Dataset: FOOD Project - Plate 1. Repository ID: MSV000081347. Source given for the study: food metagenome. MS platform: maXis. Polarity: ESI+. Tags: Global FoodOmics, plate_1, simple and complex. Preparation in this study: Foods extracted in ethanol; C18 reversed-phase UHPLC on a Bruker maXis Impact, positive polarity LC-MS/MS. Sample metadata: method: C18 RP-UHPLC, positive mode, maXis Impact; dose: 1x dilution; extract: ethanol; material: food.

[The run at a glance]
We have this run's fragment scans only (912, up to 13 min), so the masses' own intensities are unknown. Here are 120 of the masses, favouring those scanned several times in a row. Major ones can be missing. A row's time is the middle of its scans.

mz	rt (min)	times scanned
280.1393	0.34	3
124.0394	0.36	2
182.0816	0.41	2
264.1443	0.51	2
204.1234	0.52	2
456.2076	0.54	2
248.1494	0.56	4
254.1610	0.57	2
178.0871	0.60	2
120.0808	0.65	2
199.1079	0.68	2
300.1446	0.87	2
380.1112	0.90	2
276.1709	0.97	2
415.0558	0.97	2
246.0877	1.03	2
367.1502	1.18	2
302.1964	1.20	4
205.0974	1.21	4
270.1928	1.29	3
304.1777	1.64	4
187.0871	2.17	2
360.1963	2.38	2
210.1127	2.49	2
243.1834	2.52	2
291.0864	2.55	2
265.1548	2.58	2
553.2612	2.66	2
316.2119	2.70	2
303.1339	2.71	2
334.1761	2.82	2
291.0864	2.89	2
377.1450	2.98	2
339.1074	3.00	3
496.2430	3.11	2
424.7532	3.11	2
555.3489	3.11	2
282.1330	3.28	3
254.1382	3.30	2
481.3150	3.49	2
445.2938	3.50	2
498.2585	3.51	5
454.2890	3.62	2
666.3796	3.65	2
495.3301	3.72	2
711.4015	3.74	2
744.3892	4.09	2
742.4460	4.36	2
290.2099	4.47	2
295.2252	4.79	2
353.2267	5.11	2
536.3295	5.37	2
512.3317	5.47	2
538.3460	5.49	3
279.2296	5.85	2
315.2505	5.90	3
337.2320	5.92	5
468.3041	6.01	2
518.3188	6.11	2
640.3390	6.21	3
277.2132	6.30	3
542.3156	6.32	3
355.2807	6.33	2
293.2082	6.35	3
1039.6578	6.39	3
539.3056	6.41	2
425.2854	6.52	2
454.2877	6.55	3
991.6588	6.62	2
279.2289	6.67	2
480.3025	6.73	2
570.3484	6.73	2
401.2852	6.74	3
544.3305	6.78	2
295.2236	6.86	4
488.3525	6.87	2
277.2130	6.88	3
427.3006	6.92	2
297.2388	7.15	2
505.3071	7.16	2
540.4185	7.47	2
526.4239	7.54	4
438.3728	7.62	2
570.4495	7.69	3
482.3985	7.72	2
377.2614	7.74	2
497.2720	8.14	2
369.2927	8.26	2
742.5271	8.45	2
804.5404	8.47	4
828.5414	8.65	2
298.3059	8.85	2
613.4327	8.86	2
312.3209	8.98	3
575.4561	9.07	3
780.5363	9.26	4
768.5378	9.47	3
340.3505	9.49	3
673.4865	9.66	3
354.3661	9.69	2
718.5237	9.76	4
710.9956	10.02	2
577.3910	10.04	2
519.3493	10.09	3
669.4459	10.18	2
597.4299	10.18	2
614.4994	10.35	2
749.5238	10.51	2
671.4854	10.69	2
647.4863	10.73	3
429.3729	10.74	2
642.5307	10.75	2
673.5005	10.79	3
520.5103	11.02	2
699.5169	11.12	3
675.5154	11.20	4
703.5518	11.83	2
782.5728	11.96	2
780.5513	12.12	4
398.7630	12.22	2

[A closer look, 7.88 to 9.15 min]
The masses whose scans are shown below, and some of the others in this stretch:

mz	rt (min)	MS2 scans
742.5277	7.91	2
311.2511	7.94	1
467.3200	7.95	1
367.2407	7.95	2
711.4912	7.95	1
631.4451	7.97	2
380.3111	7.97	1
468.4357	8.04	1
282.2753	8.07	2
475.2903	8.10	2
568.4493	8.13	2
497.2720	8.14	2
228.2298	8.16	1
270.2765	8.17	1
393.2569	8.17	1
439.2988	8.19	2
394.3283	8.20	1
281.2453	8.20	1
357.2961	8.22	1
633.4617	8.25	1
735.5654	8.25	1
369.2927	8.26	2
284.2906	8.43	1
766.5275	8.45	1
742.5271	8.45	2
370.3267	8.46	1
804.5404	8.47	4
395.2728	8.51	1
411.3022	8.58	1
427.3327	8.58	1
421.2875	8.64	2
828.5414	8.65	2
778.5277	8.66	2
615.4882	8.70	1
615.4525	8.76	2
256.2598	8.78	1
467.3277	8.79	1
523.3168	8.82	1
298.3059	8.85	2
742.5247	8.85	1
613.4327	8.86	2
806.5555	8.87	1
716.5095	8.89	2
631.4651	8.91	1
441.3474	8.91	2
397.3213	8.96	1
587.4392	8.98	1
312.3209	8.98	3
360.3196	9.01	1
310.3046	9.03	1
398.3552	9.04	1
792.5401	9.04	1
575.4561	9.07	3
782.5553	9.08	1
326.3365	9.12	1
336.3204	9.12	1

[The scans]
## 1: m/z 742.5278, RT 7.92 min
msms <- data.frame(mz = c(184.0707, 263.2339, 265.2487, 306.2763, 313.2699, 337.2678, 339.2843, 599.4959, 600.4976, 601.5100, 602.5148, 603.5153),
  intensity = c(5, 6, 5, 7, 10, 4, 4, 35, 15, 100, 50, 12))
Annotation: Best ion formula, uncertain: C41H77NO8P+.
Peak assignments: 184.0707 C5H15NO4P+; 263.2339 C18H31O+; 265.2487 C18H33O+; 306.2763 C20H36NO+; 313.2699 C19H37O3+; 339.2843 C21H39O3+; 602.5148 C38H68NO4+

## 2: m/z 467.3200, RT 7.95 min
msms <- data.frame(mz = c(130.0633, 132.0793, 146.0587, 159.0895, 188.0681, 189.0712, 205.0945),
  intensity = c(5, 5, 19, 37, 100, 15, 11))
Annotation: Tentatively the lipid FA 18:2 amide of tryptophan (C29H42N2O3, [M+H]+).
Peak assignments: 130.0633 C9H8N+; 132.0793 C9H10N+; 146.0587 C9H8NO+; 159.0895 C10H11N2+; 188.0681 C11H10NO2+; 205.0945 C11H13N2O2+

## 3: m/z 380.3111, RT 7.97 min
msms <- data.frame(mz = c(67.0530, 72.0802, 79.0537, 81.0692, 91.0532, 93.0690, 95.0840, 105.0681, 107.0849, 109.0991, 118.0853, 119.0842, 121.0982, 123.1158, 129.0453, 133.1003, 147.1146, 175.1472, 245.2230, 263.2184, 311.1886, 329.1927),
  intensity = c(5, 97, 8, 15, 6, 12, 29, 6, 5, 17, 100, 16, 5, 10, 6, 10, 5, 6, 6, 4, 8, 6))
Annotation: Ion C23H42NO3+, likely [M+H]+ of C23H41NO3; structure open. Class: Carboxylic acids and derivatives.
Peak assignments: 67.0530 C5H7+; 72.0802 C4H10N+; 79.0537 C6H7+; 81.0692 C6H9+; 91.0532 C7H7+; 93.0690 C7H9+; 95.0840 C7H11+; 105.0681 C8H9+; 107.0849 C8H11+; 109.0991 C8H13+; 118.0853 C5H12NO2+; 119.0842 C9H11+; 123.1158 C9H15+; 133.1003 C10H13+; 147.1146 C11H15+; 175.1472 C13H19+; 245.2230 C18H29+

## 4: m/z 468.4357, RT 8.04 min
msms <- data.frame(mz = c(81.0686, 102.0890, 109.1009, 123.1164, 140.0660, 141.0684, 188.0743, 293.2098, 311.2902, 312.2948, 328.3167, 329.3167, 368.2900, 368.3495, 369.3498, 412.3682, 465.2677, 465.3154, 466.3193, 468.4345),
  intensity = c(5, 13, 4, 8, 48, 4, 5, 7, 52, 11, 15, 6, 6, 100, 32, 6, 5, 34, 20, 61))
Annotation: Best ion formula, uncertain: C29H58NO3+. This scan alone may not settle the call.
Peak assignments: 81.0686 C6H9+; 109.1009 C8H13+; 123.1164 C9H15+; 311.2902 C20H39O2+; 328.3167 C20H42NO2+; 368.3495 C23H46NO2+; 369.3498 C27H45+; 468.4345 precursor
Possible structures for C29H57NO3 [M+H]+ (probability): CCCCCCCCCCCCCCCCCC(=O)OCCN1C(C)(C)CC(O)CC1(C)C: 0.38; something else: 0.62

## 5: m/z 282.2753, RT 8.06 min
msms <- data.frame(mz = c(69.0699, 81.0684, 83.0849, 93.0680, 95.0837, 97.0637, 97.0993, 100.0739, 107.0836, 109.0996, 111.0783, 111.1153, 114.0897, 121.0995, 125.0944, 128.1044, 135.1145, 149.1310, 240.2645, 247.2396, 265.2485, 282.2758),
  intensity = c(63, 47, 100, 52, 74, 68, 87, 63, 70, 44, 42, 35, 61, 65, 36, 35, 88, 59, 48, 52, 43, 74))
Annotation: Tentatively the lipid FA 18:1 amide (C18H35NO, [M+H]+).
Peak assignments: 69.0699 C5H9+; 81.0684 C6H9+; 83.0849 C6H11+; 93.0680 C7H9+; 95.0837 C7H11+; 97.0637 C6H9O+; 97.0993 C7H13+; 100.0739 C5H10NO+; 107.0836 C8H11+; 109.0996 C8H13+; 111.0783 C7H11O+; 111.1153 C8H15+; 114.0897 C6H12NO+; 121.0995 C9H13+; 125.0944 C8H13O+; 135.1145 C10H15+; 149.1310 C11H17+; 247.2396 C18H31+ loss of H2O + NH3; 282.2758 precursor

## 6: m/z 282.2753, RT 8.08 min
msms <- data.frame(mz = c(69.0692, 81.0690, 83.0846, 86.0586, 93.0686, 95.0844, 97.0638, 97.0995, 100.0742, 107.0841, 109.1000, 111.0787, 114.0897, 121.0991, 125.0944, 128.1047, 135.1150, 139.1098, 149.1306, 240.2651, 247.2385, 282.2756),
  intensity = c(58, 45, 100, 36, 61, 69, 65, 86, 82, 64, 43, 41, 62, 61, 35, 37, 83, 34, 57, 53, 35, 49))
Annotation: Tentatively the lipid FA 18:1 amide (C18H35NO, [M+H]+).
Peak assignments: 69.0692 C5H9+; 81.0690 C6H9+; 83.0846 C6H11+; 86.0586 C4H8NO+; 93.0686 C7H9+; 95.0844 C7H11+; 97.0638 C6H9O+; 97.0995 C7H13+; 100.0742 C5H10NO+; 107.0841 C8H11+; 109.1000 C8H13+; 111.0787 C7H11O+; 114.0897 C6H12NO+; 121.0991 C9H13+; 125.0944 C8H13O+; 128.1047 C7H14NO+; 135.1150 C10H15+; 139.1098 C9H15O+; 149.1306 C11H17+; 240.2651 C16H34N+ loss of C2H2O; 247.2385 C18H31+ loss of H2O + NH3; 282.2756 precursor

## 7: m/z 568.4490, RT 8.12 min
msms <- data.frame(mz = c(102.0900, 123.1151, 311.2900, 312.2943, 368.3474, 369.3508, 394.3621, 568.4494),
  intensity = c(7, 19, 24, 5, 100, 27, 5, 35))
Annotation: Ion C33H62NO6+, likely [M+H]+ of C33H61NO6; structure open. This scan alone may not settle the call.
Peak assignments: 102.0900 C5H12NO+; 123.1151 C9H15+; 311.2900 C20H39O2+; 368.3474 C23H46NO2+; 394.3621 C25H48NO2+; 568.4494 precursor
Possible structures for C33H61NO6 [M+H]+ (probability): CCCCCCCCCCCCCCCCCC(=O)OCCN1C(C)(C)CC(OC(=O)CCC(=O)O)CC1(C)C (in silico): 0.15; something else: 0.85

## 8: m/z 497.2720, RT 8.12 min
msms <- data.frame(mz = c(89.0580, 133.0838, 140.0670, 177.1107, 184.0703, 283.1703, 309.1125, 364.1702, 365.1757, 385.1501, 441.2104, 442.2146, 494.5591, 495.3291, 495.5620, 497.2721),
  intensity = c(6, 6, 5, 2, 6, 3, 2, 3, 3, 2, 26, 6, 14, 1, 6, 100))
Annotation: The ion is C28H43NaO4P+. This ion alone may not settle the call.

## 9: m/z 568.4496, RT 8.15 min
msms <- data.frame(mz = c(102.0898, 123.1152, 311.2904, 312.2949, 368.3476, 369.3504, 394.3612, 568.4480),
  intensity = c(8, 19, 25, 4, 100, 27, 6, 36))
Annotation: Best ion formula, uncertain: C33H62NO6+. This scan alone may not settle the call.
Peak assignments: 102.0898 C5H12NO+; 123.1152 C9H15+; 311.2904 C20H39O2+; 368.3476 C23H46NO2+
Possible structures for C33H61NO6 [M+H]+ (probability): CCCCCCCCCCCCCCCCCC(=O)OCCN1C(C)(C)CC(OC(=O)CCC(=O)O)CC1(C)C (in silico): 0.11; something else: 0.89

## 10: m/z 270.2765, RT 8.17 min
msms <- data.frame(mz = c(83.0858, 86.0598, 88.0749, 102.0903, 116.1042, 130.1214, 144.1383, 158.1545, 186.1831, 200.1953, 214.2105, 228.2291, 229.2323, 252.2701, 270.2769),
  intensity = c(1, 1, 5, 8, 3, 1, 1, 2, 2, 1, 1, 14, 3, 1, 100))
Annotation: Ion C17H36NO+, likely [M+H]+ of C17H35NO; structure open. Class: Fatty Acyls.
Peak assignments: 83.0858 C6H11+; 86.0598 C4H8NO+; 88.0749 C4H10NO+; 102.0903 C5H12NO+; 130.1214 C7H16NO+; 144.1383 C8H18NO+; 158.1545 C9H20NO+; 186.1831 C11H24NO+ loss of C6H12; 228.2291 C14H30NO+ loss of C3H6; 252.2701 C17H34N+ loss of H2O; 270.2769 precursor
Possible structures for C17H35NO [M+H]+ (probability): N-propyltetradecanamide, CCCCCCCCCCCCCC(=O)NCCC: 0.07; N,N-dimethylpentadecanamide, CCCCCCCCCCCCCCC(=O)N(C)C: 0.04; something else: 0.89

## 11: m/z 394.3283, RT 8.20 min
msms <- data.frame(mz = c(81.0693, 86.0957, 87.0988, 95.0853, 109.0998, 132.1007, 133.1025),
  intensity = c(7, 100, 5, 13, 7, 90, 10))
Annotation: Tentatively the lipid FA 18:2 amide of leucine (C24H43NO3, [M+H]+). This scan alone may not settle the call.
Peak assignments: 81.0693 C6H9+; 86.0957 C5H12N+; 95.0853 C7H11+; 109.0998 C8H13+; 132.1007 C6H14NO2+

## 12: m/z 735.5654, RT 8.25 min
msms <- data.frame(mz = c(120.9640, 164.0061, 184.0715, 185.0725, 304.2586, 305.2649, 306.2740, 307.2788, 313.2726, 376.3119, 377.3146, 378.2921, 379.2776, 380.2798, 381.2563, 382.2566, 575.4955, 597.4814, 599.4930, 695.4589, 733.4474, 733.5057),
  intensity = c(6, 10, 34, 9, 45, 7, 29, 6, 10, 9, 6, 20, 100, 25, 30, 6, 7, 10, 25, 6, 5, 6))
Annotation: Best ion formula, uncertain: C39H80N2O8P+.

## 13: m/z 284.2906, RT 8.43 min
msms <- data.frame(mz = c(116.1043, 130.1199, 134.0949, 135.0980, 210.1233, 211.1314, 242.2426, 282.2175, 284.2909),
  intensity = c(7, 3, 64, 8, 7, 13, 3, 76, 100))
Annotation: Best ion formula, uncertain: C18H38NO+. Much of the strong signal is not assigned to this ion.

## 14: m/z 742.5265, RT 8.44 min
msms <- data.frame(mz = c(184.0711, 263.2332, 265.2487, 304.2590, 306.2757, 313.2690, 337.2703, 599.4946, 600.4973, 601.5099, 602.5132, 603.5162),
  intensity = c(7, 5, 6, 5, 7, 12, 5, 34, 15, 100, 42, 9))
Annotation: Best ion formula, uncertain: C41H77NO8P+.
Peak assignments: 184.0711 C5H15NO4P+; 263.2332 C18H31O+; 265.2487 C18H33O+; 306.2757 C20H36NO+; 313.2690 C19H37O3+; 337.2703 C21H37O3+

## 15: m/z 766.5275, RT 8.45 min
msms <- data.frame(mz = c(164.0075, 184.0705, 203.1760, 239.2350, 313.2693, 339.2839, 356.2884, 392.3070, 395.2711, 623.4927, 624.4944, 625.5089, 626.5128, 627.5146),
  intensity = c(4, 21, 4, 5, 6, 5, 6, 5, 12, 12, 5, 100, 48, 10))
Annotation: Best ion formula, uncertain: C43H77NO8P+. This scan alone may not settle the call.
Peak assignments: 239.2350 C16H31O+; 313.2693 C19H37O3+

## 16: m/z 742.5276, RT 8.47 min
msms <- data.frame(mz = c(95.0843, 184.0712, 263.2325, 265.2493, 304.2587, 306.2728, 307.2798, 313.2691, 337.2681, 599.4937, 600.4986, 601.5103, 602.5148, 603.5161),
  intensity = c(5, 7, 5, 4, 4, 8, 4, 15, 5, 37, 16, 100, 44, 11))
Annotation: Best ion formula, uncertain: C41H77NO8P+.
Peak assignments: 95.0843 C7H11+; 184.0712 C5H15NO4P+; 265.2493 C18H33O+; 313.2691 C19H37O3+

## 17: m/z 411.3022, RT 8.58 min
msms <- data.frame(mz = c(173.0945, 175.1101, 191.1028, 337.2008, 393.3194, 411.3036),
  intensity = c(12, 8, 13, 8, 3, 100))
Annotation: Best ion formula, uncertain: C23H43N2O2S+. This ion alone may not settle the call.

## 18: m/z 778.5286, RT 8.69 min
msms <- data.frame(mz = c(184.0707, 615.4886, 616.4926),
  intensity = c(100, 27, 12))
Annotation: Best ion formula, uncertain: C44H77NO8P+.
Peak assignments: 184.0707 C5H15NO4P+; 615.4886 C39H68O3P+

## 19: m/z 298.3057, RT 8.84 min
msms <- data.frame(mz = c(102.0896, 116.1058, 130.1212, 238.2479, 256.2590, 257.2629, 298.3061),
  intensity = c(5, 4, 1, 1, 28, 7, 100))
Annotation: Ion C19H40NO+, likely [M+H]+ of C19H39NO; structure open.

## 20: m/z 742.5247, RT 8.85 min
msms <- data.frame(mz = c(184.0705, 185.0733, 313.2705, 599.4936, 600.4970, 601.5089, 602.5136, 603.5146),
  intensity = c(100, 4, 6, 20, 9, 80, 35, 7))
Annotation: Best ion formula, uncertain: C41H75NO8P+. What was isolated is the M+2 isotope of that ion.

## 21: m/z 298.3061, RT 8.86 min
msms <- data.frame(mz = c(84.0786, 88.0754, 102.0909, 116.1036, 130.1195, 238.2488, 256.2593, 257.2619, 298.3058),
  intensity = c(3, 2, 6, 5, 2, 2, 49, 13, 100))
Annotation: Best ion formula, uncertain: C19H40NO+. This scan alone may not settle the call.

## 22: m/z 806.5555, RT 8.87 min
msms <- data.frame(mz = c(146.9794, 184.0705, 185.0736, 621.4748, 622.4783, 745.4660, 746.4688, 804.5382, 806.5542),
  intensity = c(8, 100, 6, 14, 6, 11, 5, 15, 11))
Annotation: Ion C46H81NO8P+, likely [M+H]+ of C46H80NO8P; structure open. Class: Glycerophospholipids.
Peak assignments: 184.0705 C5H15NO4P+

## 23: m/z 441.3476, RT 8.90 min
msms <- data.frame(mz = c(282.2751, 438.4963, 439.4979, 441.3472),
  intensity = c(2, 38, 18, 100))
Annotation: Best ion formula, uncertain: C28H45N2O2+. This scan alone may not settle the call.

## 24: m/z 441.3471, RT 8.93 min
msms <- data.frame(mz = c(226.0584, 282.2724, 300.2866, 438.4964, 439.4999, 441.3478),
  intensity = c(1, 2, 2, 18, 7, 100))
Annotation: Best ion formula, uncertain: C28H45N2O2+. This scan alone may not settle the call.

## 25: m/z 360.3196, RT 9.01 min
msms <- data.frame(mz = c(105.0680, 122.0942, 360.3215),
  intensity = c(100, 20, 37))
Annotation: Likely C16 0 N-Acyl 2-phenylethylamine, CCCCCCCCCCCCCCCC(=O)NCCc1ccccc1 or a close isomer (C24H41NO, [M+H]+). Class: Fatty Acyls.
Peak assignments: 105.0680 C8H9+; 122.0942 C8H12N+; 360.3215 precursor

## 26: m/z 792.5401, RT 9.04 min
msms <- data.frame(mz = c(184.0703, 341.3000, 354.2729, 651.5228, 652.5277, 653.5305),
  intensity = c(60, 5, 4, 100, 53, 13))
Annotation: Best ion formula, uncertain: C41H79NO11P+. Class: Glycerophospholipids.
Peak assignments: 341.3000 C21H41O3+; 354.2729 C17H41NO4P+; 651.5228 C39H71O7+

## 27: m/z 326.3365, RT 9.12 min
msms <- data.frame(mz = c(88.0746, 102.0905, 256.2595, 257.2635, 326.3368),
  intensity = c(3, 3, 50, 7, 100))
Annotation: Best ion formula, uncertain: C21H44NO+.

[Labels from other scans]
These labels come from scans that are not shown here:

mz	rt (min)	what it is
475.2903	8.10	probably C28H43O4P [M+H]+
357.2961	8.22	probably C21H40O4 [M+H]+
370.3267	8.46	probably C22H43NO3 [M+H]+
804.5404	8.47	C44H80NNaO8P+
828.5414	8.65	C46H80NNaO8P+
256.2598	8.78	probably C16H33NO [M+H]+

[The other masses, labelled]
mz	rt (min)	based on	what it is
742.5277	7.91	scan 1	tentatively C41H77NO8P+
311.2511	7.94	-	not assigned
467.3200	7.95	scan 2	tentatively FA 18:2 amide of tryptophan, C29H42N2O3 [M+H]+
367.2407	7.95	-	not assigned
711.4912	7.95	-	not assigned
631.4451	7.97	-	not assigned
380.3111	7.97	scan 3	probably C23H41NO3 [M+H]+
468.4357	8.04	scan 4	tentatively C29H58NO3+
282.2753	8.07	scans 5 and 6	tentatively FA 18:1 amide, C18H35NO [M+H]+, usually a lab contaminant
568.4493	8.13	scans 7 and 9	probably C33H61NO6 [M+H]+
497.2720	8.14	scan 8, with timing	probably [M+Na]+ of the molecule that gives 475.2903 (C28H43O4P)
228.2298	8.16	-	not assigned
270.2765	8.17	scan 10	probably C17H35NO [M+H]+
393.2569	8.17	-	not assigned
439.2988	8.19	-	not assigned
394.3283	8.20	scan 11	tentatively FA 18:2 amide of leucine, C24H43NO3 [M+H]+
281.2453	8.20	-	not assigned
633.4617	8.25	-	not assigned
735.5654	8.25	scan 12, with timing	tentatively C39H80N2O8P+, though it may just be [2M+Na]+ of the molecule that gives 357.2961 (C21H40O4)
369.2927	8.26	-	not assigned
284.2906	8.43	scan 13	tentatively C18H38NO+ (the spectrum may be mixed)
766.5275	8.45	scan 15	tentatively C43H77NO8P+
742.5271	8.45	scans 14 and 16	tentatively C41H77NO8P+
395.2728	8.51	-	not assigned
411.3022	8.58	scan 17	tentatively C23H43N2O2S+
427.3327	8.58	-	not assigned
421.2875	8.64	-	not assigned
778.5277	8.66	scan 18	tentatively C44H77NO8P+
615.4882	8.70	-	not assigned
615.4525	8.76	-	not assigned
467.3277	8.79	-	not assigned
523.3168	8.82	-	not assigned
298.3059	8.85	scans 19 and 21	probably C19H39NO [M+H]+
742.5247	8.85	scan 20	perhaps an isotope peak of C41H75NO8P+
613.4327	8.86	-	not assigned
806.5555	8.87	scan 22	probably C46H80NO8P [M+H]+
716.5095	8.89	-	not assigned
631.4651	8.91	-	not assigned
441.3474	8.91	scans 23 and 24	tentatively C28H45N2O2+
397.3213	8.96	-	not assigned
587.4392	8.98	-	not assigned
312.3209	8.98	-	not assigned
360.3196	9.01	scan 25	likely C16 0 N-Acyl 2-phenylethylamine or an isomer, C24H41NO [M+H]+
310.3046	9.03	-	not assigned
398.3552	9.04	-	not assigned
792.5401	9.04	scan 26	tentatively C41H79NO11P+
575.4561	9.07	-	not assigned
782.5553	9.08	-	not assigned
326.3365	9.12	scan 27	tentatively C21H44NO+
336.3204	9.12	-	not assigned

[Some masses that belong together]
- At 8.10 min, 2 masses probably come from one molecule, C28H43O4P: 475.2903 [M+H]+ and 497.2720 [M+Na]+.